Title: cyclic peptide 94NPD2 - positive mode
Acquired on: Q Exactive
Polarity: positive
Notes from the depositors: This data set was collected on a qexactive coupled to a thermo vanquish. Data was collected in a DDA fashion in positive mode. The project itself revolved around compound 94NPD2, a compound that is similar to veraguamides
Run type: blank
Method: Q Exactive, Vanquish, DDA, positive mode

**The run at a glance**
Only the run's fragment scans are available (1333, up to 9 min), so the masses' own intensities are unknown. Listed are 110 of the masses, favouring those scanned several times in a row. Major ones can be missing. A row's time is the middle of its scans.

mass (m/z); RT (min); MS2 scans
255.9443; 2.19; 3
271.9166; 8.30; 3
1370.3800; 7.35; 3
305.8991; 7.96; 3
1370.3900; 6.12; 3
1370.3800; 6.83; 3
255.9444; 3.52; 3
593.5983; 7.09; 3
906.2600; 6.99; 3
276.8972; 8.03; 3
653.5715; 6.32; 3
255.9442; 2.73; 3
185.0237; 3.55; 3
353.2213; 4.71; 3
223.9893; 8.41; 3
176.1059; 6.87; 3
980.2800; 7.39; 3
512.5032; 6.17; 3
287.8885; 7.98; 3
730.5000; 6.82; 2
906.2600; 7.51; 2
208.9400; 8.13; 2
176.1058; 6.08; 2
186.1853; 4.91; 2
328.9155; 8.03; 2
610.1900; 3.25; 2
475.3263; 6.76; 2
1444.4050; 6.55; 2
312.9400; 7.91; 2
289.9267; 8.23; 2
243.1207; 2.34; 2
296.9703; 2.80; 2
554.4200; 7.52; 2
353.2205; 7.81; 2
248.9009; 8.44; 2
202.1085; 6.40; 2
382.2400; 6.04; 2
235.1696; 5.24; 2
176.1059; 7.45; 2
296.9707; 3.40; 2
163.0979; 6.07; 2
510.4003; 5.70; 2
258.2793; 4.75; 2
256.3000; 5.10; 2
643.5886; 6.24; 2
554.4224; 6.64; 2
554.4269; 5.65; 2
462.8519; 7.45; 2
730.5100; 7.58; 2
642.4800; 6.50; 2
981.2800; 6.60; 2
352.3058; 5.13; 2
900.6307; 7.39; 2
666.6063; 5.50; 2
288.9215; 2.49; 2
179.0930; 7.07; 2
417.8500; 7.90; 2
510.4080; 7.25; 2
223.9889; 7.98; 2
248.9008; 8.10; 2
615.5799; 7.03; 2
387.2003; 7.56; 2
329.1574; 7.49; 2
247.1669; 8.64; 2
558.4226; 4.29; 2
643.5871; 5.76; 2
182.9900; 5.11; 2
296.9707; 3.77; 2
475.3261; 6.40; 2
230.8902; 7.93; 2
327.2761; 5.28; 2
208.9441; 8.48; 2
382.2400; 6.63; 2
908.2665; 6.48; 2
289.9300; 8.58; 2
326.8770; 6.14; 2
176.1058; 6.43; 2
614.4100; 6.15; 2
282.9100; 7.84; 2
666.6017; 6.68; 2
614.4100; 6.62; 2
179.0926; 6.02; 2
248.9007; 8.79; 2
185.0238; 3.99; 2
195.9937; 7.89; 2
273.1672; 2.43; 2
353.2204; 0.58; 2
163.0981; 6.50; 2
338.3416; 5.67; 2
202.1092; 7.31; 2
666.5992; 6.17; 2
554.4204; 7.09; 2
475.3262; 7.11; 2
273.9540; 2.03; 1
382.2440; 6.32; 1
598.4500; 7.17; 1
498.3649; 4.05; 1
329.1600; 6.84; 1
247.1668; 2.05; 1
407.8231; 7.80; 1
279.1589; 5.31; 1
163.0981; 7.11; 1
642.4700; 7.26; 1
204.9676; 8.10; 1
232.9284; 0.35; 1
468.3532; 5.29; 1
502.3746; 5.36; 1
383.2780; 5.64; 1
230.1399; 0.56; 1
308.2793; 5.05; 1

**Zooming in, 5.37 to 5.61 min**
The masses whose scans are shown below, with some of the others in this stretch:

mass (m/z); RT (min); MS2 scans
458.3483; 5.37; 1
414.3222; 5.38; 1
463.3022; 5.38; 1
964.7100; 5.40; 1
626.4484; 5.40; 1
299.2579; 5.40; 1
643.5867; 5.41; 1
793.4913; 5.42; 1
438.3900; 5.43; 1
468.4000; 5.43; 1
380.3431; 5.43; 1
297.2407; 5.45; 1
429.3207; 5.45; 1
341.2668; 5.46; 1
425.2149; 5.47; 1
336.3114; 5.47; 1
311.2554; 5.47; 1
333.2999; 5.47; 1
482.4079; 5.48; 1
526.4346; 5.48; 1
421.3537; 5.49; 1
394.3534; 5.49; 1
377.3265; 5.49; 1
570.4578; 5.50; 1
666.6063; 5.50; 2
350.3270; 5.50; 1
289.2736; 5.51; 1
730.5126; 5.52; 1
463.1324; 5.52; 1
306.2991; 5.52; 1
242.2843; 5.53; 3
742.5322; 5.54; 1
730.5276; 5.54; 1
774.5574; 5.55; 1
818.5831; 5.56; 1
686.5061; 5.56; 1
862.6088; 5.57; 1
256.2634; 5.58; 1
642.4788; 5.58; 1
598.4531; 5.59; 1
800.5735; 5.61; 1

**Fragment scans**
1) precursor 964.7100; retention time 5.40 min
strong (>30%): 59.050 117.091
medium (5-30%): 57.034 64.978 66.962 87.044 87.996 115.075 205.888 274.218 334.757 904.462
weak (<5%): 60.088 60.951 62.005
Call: [M+NH4]+ of C48H98O17, probably CC(O)COC(C)COC(C)COC(C)COC(C)COC(C)COC(C)COC(C)COC(C)COC(C)COC(C)COC(C)COC(C)COC(C)COC(C)COC(C)CO. Estimated probability 0.71. Class: Organooxygen compounds.
Candidates for C48H98O17 [M+NH4]+, with the chance of each: CC(O)COC(C)COC(C)COC(C)COC(C)COC(C)COC(C)COC(C)COC(C)COC(C)COC(C)COC(C)COC(C)COC(C)COC(C)COC(C)CO (71%); not listed (29%)
Assigned peaks: 57.034 C3H5O+; 59.050 C3H7O+; 87.044 C4H7O2+; 115.075 C6H11O2+; 117.091 C6H13O2+; 274.218 C18H28NO+

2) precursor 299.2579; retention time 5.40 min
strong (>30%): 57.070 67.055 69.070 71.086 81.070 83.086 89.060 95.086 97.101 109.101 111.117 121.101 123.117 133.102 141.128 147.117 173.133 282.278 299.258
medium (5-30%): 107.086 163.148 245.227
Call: Ion formula C18H35O3+; adduct and structure open. Estimated probability 1.00.
Assigned peaks: 57.070 C4H9+; 67.055 C5H7+; 69.070 C5H9+; 71.086 C5H11+; 81.070 C6H9+; 83.086 C6H11+; 95.086 C7H11+; 97.101 C7H13+; 107.086 C8H11+; 109.101 C8H13+ loss of C10H22O3; 111.117 C8H15+ loss of C10H20O3; 121.101 C9H13+; 123.117 C9H15+ loss of C9H20O3; 133.102 C10H13+; 141.128 C9H17O+ loss of C9H18O2; 147.117 C11H15+; 163.148 C12H19+; 245.227 C18H29+ loss of 3 H2O; 299.258 precursor

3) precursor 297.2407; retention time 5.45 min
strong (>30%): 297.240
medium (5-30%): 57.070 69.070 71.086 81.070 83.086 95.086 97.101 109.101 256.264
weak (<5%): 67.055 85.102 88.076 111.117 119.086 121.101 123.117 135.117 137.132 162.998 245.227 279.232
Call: Best ion formula, uncertain: C18H33O3+. A better scan would help confirm this. Estimated probability 0.90.
Assigned peaks: 57.070 C4H9+; 67.055 C5H7+; 69.070 C5H9+; 71.086 C5H11+; 81.070 C6H9+; 83.086 C6H11+; 85.102 C6H13+; 95.086 C7H11+; 97.101 C7H13+; 109.101 C8H13+ loss of C10H20O3; 111.117 C8H15+ loss of C10H18O3; 119.086 C9H11+; 121.101 C9H13+ loss of C9H20O3; 123.117 C9H15+ loss of C9H18O3; 135.117 C10H15+ loss of C8H18O3; 137.132 C10H17+ loss of C8H16O3; 279.232 C18H31O2+ loss of H2O; 297.240 precursor

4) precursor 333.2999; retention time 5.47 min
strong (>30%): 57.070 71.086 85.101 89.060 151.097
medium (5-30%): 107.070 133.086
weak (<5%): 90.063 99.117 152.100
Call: Tentatively 2-[2-(2-tridecoxyethoxy)ethoxy]ethanol, CCCCCCCCCCCCCOCCOCCOCCO or a related isomer (C19H40O4, [M+H]+). Estimated probability 0.65. Class: Organooxygen compounds.
Assigned peaks: 57.070 C4H9+; 71.086 C5H11+; 85.101 C6H13+; 107.070 C4H11O3+; 151.097 C6H15O4+ loss of C13H26

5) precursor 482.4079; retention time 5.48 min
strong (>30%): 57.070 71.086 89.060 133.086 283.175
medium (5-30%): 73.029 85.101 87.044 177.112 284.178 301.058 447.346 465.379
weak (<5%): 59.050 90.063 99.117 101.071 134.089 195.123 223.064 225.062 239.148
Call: Likely formula C25H52O7 ([M+NH4]+, ion C25H56NO7+). Estimated probability 0.86.
Candidates for C25H52O7 [M+NH4]+, with the chance of each: CCCCCCCCCCCCCOCCOCCOCCOCCOCCOCCO (28%); CCCCCCCCCCCC(C)OCCOCCOCCOCCOCCOCCO (in silico) (6%); not listed (66%)
Assigned peaks: 57.070 C4H9+; 71.086 C5H11+; 73.029 C3H5O2+; 85.101 C6H13+; 87.044 C4H7O2+; 283.175 C12H27O7+ loss of C13H29N; 465.379 C25H53O7+ loss of NH3

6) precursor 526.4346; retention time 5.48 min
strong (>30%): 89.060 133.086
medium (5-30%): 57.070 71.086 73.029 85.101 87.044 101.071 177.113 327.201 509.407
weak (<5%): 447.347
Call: Tentatively CCCCCCCCCCCCCOCCOCCOCCOCCOCCOCCOCCO or a related isomer (C27H56O8, [M+NH4]+). Estimated probability 0.69. Class: Organooxygen compounds.
Assigned peaks: 57.070 C4H9+; 71.086 C5H11+; 73.029 C3H5O2+; 85.101 C6H13+; 87.044 C4H7O2+; 327.201 C14H31O8+ loss of C13H29N; 509.407 C27H57O8+ loss of NH3

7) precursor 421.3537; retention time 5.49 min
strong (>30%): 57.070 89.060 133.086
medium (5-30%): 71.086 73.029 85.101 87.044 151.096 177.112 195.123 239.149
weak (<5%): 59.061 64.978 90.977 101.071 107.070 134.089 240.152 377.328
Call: Likely formula C23H48O6 ([M+H]+, ion C23H49O6+). Estimated probability 0.98.
Candidates for C23H48O6 [M+H]+, with the chance of each: 2-[2-[2-[2-(2-tridecoxyethoxy)ethoxy]ethoxy]ethoxy]ethanol, CCCCCCCCCCCCCOCCOCCOCCOCCOCCO (48%); not listed (52%)
Assigned peaks: 57.070 C4H9+; 71.086 C5H11+; 73.029 C3H5O2+; 85.101 C6H13+; 87.044 C4H7O2+; 151.096 C6H15O4+; 195.123 C8H19O5+; 239.149 C10H23O6+ loss of C13H26

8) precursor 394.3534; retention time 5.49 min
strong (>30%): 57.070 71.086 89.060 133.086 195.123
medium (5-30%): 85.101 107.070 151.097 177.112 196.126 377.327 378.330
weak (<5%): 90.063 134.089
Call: Likely formula C21H44O5 ([M+NH4]+, ion C21H48NO5+). Estimated probability 0.99.
Assigned peaks: 57.070 C4H9+; 71.086 C5H11+; 85.101 C6H13+; 107.070 C4H11O3+; 151.097 C6H15O4+; 195.123 C8H19O5+ loss of C13H29N; 377.327 C21H45O5+ loss of NH3

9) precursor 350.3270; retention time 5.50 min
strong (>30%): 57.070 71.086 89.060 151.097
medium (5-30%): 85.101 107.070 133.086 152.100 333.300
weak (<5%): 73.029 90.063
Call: Appears at about the same time as scan 4, and the two masses fit one molecule, C19H40O4, as [M+H]+ there and [M+NH4]+ here. Tentatively 2-[2-(2-tridecoxyethoxy)ethoxy]ethanol, CCCCCCCCCCCCCOCCOCCOCCO or a related isomer (C19H40O4, [M+NH4]+). Estimated probability 0.59. Class: Organooxygen compounds.
Assigned peaks: 57.070 C4H9+; 71.086 C5H11+; 85.101 C6H13+; 107.070 C4H11O3+; 151.097 C6H15O4+ loss of C13H29N; 333.300 C19H41O4+ loss of NH3

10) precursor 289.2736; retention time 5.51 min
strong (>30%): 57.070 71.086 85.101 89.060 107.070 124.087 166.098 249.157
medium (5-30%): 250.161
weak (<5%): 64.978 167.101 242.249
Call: Likely formula C17H36O3 ([M+H]+, ion C17H37O3+). A better scan would help confirm this. Estimated probability 0.83.
Candidates for C17H36O3 [M+H]+, with the chance of each: 2-(2-tridecoxyethoxy)ethanol, CCCCCCCCCCCCCOCCOCCO (41%); not listed (59%)
Assigned peaks: 57.070 C4H9+; 71.086 C5H11+; 85.101 C6H13+; 107.070 C4H11O3+ loss of C13H26

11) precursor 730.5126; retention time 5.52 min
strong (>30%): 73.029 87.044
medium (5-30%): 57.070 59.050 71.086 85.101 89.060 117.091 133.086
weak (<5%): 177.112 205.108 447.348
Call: Best ion formula, uncertain: C40H68N5O7+. Another ion of the same compound would help confirm this. Estimated probability 0.57.
Assigned peaks: 57.070 C4H9+; 59.050 C3H7O+; 71.086 C5H11+; 73.029 C3H5O2+; 85.101 C6H13+; 87.044 C4H7O2+; 117.091 C6H13O2+

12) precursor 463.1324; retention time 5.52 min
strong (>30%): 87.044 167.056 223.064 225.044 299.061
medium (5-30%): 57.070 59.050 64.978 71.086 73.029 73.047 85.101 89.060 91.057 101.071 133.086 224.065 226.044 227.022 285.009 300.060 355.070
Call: Likely siloxane background ion. Estimated probability 0.58.

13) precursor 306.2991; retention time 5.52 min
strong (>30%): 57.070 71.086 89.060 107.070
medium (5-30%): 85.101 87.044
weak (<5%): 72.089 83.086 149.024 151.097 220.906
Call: Comes out with scan 10, and together they fit one molecule, C17H36O3, as [M+H]+ there and [M+NH4]+ here. So this ion is probably C17H40NO3+.
Candidates for C17H36O3 [M+NH4]+, with the chance of each: 2-(2-tridecoxyethoxy)ethanol, CCCCCCCCCCCCCOCCOCCO (16%); not listed (84%)
Assigned peaks: 57.070 C4H9+; 71.086 C5H11+; 85.101 C6H13+; 87.044 C4H7O2+; 107.070 C4H11O3+ loss of C13H29N

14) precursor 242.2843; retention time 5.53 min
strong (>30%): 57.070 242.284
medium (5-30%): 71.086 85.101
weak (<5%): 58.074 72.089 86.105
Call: Ion formula C16H36N+; adduct and structure open. Estimated probability 1.00. Class: Organonitrogen compounds.
Assigned peaks: 57.070 C4H9+ loss of C12H27N; 71.086 C5H11+ loss of C11H25N; 85.101 C6H13+ loss of C10H23N; 242.284 precursor

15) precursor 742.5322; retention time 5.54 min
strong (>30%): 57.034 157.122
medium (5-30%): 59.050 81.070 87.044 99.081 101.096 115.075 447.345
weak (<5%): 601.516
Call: By mass alone: 87.044 C4H7O2+, 81.070 C6H9+, 59.050 C3H7O+, 57.034 C3H5O+.

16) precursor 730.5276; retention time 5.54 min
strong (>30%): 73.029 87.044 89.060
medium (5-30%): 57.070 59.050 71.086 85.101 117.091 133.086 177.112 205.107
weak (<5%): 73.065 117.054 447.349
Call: By mass alone: 89.060 C4H9O2+, 87.044 C4H7O2+, 85.101 C6H13+, 73.029 C3H5O2+, 71.086 C5H11+, 59.050 C3H7O+, 57.070 C4H9+. Possible markers: 89.060 (polyethylene glycol unit).

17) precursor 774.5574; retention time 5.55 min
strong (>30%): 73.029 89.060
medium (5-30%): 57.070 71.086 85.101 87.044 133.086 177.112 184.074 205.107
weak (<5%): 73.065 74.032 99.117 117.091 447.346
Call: Best ion formula, uncertain: C38H80NO14+. Estimated probability 0.54.
Candidates for C38H76O14 [M+NH4]+, with the chance of each: CCCCCCCCCCCCCOCCOCCOCCOCCOCCOCCOCCOCCOCCOCCOCCOCCOC=O (in silico) (8%); CCCCCCCCCCCCCOCCOCCOCCOCCOCCOCCOCCOCCOCCOCCOCCOCCC(=O)O (4%); not listed (88%)
Assigned peaks: 57.070 C4H9+; 71.086 C5H11+; 73.029 C3H5O2+; 73.065 C4H9O+; 85.101 C6H13+; 87.044 C4H7O2+; 89.060 C4H9O2+; 117.091 C6H13O2+; 133.086 C6H13O3+; 177.112 C8H17O4+; 205.107 C9H17O5+

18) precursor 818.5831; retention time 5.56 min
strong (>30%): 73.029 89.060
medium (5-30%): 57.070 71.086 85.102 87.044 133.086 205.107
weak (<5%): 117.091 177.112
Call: Best ion formula, uncertain: C40H84NO15+. Estimated probability 0.69.
Candidates for C40H80O15 [M+NH4]+, with the chance of each: CCCCCCCCCCCCOCCOCCOCCOCCOCCOCCOCCOCCOCCOCCOCCOCCOCCC(=O)OC (6%); CCCCCCCCCCCCCOCCOCCOCCOCCOCCOCCOCCOCCOCCOCCOCCOCCOCCC(=O)O (4%); not listed (90%)
Assigned peaks: 57.070 C4H9+; 71.086 C5H11+; 73.029 C3H5O2+; 85.102 C6H13+; 87.044 C4H7O2+; 89.060 C4H9O2+; 133.086 C6H13O3+; 205.107 C9H17O5+

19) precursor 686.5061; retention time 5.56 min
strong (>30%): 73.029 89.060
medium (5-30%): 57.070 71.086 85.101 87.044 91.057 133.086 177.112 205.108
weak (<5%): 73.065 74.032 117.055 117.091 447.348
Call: Likely formula C34H68O12 ([M+NH4]+, ion C34H72NO12+). Estimated probability 0.99. Class: Carboxylic acids and derivatives.
Candidates for C34H68O12 [M+NH4]+, with the chance of each: CCCCCCCCCCCCCOCCOCCOCCOCCOCCOCCOCCOCCOCCOCCC(=O)O (17%); CCCCCCCCCCCCCOCCOCCOCCOCCOCCOCCOCCOCCOCCOCCOC=O (in silico) (12%); not listed (71%)
Assigned peaks: 57.070 C4H9+; 71.086 C5H11+; 73.029 C3H5O2+; 85.101 C6H13+; 87.044 C4H7O2+; 89.060 C4H9O2+; 117.055 C5H9O3+; 133.086 C6H13O3+; 177.112 C8H17O4+; 205.108 C9H17O5+

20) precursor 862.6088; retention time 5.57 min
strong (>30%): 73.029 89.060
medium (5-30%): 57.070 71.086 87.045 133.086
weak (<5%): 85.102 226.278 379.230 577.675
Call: By mass alone: 89.060 C4H9O2+, 87.045 C4H7O2+, 73.029 C3H5O2+, 71.086 C5H11+, 57.070 C4H9+. Possible markers: 89.060 (polyethylene glycol unit).

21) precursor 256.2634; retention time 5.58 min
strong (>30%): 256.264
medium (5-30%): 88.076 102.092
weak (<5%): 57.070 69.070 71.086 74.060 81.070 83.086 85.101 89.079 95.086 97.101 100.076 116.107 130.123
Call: [M+H]+ of Palmitamide (C16H33NO); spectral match. CCCCCCCCCCCCCCCC(N)=O Lipid shorthand: FA 16:0 amide. Chain isomers are possible.
Assigned peaks: 57.070 C4H9+ loss of C12H25NO; 69.070 C5H9+ loss of C11H25NO; 71.086 C5H11+ loss of C11H23NO; 74.060 C3H8NO+ loss of C13H26; 81.070 C6H9+; 83.086 C6H11+ loss of C10H23NO; 85.101 C6H13+ loss of C10H21NO; 88.076 C4H10NO+ loss of C12H24; 95.086 C7H11+; 97.101 C7H13+ loss of C9H21NO; 100.076 C5H10NO+ loss of C11H24; 102.092 C5H12NO+ loss of C11H22; 116.107 C6H14NO+ loss of C10H20; 130.123 C7H16NO+ loss of C9H18; 256.264 precursor

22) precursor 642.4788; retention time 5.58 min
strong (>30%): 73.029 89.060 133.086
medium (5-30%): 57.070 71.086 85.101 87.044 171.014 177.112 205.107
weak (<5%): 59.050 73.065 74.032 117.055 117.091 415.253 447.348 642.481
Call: Likely formula C32H64O11 ([M+NH4]+, ion C32H68NO11+). Estimated probability 0.99.
Candidates for C32H64O11 [M+NH4]+, with the chance of each: CCCCCCCCCCCCCOCCOCCOCCOCCOCCOCCOCCOCCOCCOC=O (in silico) (15%); CCCCCCCCCCCCCOCCOCCOCCOCCOCCOCCOCCOCCOCCC(=O)O (5%); not listed (80%)
Assigned peaks: 57.070 C4H9+; 71.086 C5H11+; 73.029 C3H5O2+; 73.065 C4H9O+; 85.101 C6H13+; 87.044 C4H7O2+; 89.060 C4H9O2+; 117.091 C6H13O2+; 133.086 C6H13O3+; 177.112 C8H17O4+; 205.107 C9H17O5+; 642.481 precursor

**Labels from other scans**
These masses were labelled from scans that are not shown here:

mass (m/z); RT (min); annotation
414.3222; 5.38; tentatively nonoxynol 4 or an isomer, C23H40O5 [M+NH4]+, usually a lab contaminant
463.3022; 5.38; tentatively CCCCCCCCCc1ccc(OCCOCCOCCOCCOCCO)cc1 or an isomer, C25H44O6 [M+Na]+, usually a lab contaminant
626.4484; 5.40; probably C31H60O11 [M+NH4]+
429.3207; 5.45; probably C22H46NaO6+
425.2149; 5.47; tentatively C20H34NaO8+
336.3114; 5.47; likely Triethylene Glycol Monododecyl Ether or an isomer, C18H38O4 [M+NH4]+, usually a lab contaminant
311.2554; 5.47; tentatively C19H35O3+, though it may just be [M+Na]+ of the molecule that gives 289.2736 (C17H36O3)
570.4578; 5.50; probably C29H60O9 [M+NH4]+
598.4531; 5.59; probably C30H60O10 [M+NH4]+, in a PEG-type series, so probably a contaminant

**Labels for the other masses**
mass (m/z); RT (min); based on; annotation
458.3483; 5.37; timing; probably [M+NH4]+ of the molecule that gives 463.3022 (tentatively CCCCCCCCCc1ccc(OCCOCCOCCOCCOCCO)cc1 or an isomer), usually a lab contaminant
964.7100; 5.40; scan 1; likely CC(O)COC(C)COC(C)COC(C)COC(C)COC(C)COC(C)COC(C)COC(C)COC(C)COC(C)COC(C)COC(C)COC(C)COC(C)COC(C)CO, C48H98O17 [M+NH4]+, usually a lab contaminant
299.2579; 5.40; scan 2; C18H35O3+
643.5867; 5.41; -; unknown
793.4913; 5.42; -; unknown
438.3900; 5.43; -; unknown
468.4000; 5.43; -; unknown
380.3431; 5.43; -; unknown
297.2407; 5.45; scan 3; tentatively C18H33O3+
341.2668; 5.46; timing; probably [M+Na]+ of the molecule that gives 336.3114 (likely Triethylene Glycol Monododecyl Ether or an isomer), usually a lab contaminant
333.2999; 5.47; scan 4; tentatively 2-[2-(2-tridecoxyethoxy)ethoxy]ethanol or an isomer, C19H40O4 [M+H]+, usually a lab contaminant
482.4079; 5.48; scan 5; probably C25H52O7 [M+NH4]+
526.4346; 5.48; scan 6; tentatively CCCCCCCCCCCCCOCCOCCOCCOCCOCCOCCOCCO or an isomer, C27H56O8 [M+NH4]+, usually a lab contaminant
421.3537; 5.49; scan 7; probably C23H48O6 [M+H]+
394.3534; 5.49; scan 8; probably C21H44O5 [M+NH4]+
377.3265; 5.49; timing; probably [M+H]+ of the molecule that gives 394.3534 (C21H44O5)
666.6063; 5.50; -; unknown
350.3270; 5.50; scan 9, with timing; probably [M+NH4]+ of the molecule that gives 333.2999 (tentatively 2-[2-(2-tridecoxyethoxy)ethoxy]ethanol or an isomer), usually a lab contaminant
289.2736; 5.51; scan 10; probably C17H36O3 [M+H]+
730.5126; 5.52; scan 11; tentatively C40H68N5O7+
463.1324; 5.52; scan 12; probably a siloxane background ion
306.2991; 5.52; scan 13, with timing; probably [M+NH4]+ of the molecule that gives 289.2736 (C17H36O3)
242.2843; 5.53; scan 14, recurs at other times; C16H36N+ (perhaps background, or a peak's tail)
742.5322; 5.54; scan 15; unknown
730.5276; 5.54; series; probably a PEG-type polymer or detergent, one of a series with steps of C2H4O
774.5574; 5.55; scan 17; tentatively C38H80NO14+, in a PEG-type series, so probably a contaminant
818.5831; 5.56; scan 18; tentatively C40H84NO15+, in a PEG-type series, so probably a contaminant
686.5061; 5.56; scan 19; probably C34H68O12 [M+NH4]+, in a PEG-type series, so probably a contaminant
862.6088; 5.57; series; probably a PEG-type polymer or detergent, one of a series with steps of C2H4O
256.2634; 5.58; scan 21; putatively Palmitamide or an isomer, C16H33NO [M+H]+, usually a lab contaminant
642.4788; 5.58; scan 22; probably C32H64O11 [M+NH4]+, in a PEG-type series, so probably a contaminant
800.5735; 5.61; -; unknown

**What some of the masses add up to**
- At 5.38 min, 2 masses probably come from one molecule, tentatively CCCCCCCCCc1ccc(OCCOCCOCCOCCOCCO)cc1 or an isomer (C25H44O6), usually a lab contaminant: 463.3022 [M+Na]+ and 458.3483 [M+NH4]+.
- At 5.47 min, 2 masses probably come from one molecule, likely Triethylene Glycol Monododecyl Ether or an isomer (C18H38O4), usually a lab contaminant: 336.3114 [M+NH4]+ and 341.2668 [M+Na]+.
- At 5.47 min, 2 masses probably come from one molecule, tentatively 2-[2-(2-tridecoxyethoxy)ethoxy]ethanol or an isomer (C19H40O4), usually a lab contaminant: 333.2999 [M+H]+ and 350.3270 [M+NH4]+.
- At 5.49 min, 2 masses probably come from one molecule, C21H44O5: 394.3534 [M+NH4]+ and 377.3265 [M+H]+.
- At 5.51 min, 2 masses probably come from one molecule, C17H36O3: 289.2736 [M+H]+ and 306.2991 [M+NH4]+.